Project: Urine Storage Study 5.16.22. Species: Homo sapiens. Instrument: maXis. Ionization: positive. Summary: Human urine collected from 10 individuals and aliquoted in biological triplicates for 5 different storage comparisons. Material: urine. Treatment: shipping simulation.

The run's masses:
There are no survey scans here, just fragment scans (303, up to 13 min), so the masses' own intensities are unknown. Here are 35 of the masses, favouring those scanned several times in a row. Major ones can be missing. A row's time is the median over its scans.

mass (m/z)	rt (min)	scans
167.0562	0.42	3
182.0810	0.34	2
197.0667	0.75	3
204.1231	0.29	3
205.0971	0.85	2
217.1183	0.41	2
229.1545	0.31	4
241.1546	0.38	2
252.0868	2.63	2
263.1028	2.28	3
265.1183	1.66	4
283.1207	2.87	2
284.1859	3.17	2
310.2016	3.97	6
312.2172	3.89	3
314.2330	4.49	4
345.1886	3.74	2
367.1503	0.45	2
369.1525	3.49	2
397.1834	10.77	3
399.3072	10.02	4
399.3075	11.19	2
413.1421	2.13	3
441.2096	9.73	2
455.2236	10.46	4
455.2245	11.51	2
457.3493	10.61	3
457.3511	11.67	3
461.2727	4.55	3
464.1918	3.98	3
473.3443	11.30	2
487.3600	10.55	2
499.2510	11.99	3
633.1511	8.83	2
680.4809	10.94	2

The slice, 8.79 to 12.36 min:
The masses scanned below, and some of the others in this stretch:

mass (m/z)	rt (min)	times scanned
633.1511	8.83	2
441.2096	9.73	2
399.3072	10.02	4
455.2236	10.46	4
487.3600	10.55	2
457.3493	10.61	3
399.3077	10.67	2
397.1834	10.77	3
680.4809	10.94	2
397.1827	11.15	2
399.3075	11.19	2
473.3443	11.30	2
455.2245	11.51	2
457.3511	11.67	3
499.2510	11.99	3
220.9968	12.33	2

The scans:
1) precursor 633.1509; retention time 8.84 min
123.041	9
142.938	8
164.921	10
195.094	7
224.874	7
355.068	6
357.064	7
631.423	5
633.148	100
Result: Reads as siloxane background ion. This scan alone may not settle the call.

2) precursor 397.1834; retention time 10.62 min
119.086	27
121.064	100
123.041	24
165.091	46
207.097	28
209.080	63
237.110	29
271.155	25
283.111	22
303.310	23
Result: Likely formula C18H30O8 ([M+Na]+, ion C18H30NaO8+). This scan alone may not settle the call.
Peak formulas, by exact mass: m/z 119.086 C9H11+; m/z 121.064 C8H9O+; m/z 123.041 C5H8NaO2+; m/z 165.091 C10H13O2+; m/z 209.080 C11H13O4+

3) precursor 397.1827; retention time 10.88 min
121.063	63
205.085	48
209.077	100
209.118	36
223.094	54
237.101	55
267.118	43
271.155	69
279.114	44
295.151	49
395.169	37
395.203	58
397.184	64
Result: Ion formula probably C18H30NaO8+. This scan alone may not settle the call.
Peak formulas, by exact mass: m/z 121.063 C6H10NaO+; m/z 205.085 C12H13O3+; m/z 209.077 C9H14NaO4+; m/z 223.094 C10H16NaO4+; m/z 267.118 C12H20NaO5+; m/z 295.151 C14H24NaO5+; m/z 397.184 C18H30NaO8+ (precursor)

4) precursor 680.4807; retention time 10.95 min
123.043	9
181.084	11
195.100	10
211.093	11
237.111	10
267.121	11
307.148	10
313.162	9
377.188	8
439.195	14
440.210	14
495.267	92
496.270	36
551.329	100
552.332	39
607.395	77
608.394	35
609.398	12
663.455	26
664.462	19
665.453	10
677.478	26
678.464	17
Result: [M+NH4]+ of C42H63O4P, probably Tris(2,4-di-tert-butylphenyl)phosphate, CC(C)(C)c1ccc(OP(=O)(Oc2ccc(C(C)(C)C)cc2C(C)(C)C)Oc2ccc(C(C)(C)C)cc2C(C)(C)C)c(C(C)(C)C)c1.
Structure candidates for C42H63O4P [M+NH4]+, most likely first: Tris(2,4-di-tert-butylphenyl)phosphate, CC(C)(C)c1ccc(OP(=O)(Oc2ccc(C(C)(C)C)cc2C(C)(C)C)Oc2ccc(C(C)(C)C)cc2C(C)(C)C)c(C(C)(C)C)c1 0.78; not listed 0.22
Peak formulas, by exact mass: m/z 307.148 C24H19+; m/z 377.188 C21H30O4P+; m/z 440.210 C26H33O4P+•; m/z 495.267 C30H40O4P+; m/z 551.329 C34H48O4P+; m/z 663.455 C42H64O4P+ (NH3 lost); m/z 664.462 C42H65O4P+•; m/z 665.453 C41H64NO4P+•

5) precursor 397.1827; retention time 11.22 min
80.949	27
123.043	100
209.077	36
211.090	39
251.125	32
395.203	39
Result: Ion formula probably C18H30NaO8+. This scan alone may not settle the call.

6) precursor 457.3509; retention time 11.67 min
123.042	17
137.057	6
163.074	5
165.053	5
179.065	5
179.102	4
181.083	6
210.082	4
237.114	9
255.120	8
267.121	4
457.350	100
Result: Ion formula probably C26H49O6+. This scan alone may not settle the call.

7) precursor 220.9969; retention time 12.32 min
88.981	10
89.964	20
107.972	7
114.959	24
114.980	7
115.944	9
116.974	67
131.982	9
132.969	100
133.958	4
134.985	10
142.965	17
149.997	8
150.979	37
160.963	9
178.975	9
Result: Reads as inorganic or metal-containing ion.

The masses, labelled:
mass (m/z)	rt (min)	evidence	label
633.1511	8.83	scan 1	probably a siloxane background ion
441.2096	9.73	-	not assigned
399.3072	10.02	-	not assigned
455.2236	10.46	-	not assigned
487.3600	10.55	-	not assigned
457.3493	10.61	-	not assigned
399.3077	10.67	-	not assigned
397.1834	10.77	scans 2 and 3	probably C18H30O8 [M+Na]+
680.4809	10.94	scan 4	likely Tris(2,4-di-tert-butylphenyl)phosphate, C42H63O4P [M+NH4]+, usually a lab contaminant
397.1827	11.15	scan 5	tentatively C18H30NaO8+
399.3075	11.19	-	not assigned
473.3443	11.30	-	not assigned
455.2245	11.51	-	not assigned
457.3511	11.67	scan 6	tentatively C26H49O6+
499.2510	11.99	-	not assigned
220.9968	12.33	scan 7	probably an inorganic or metal-containing ion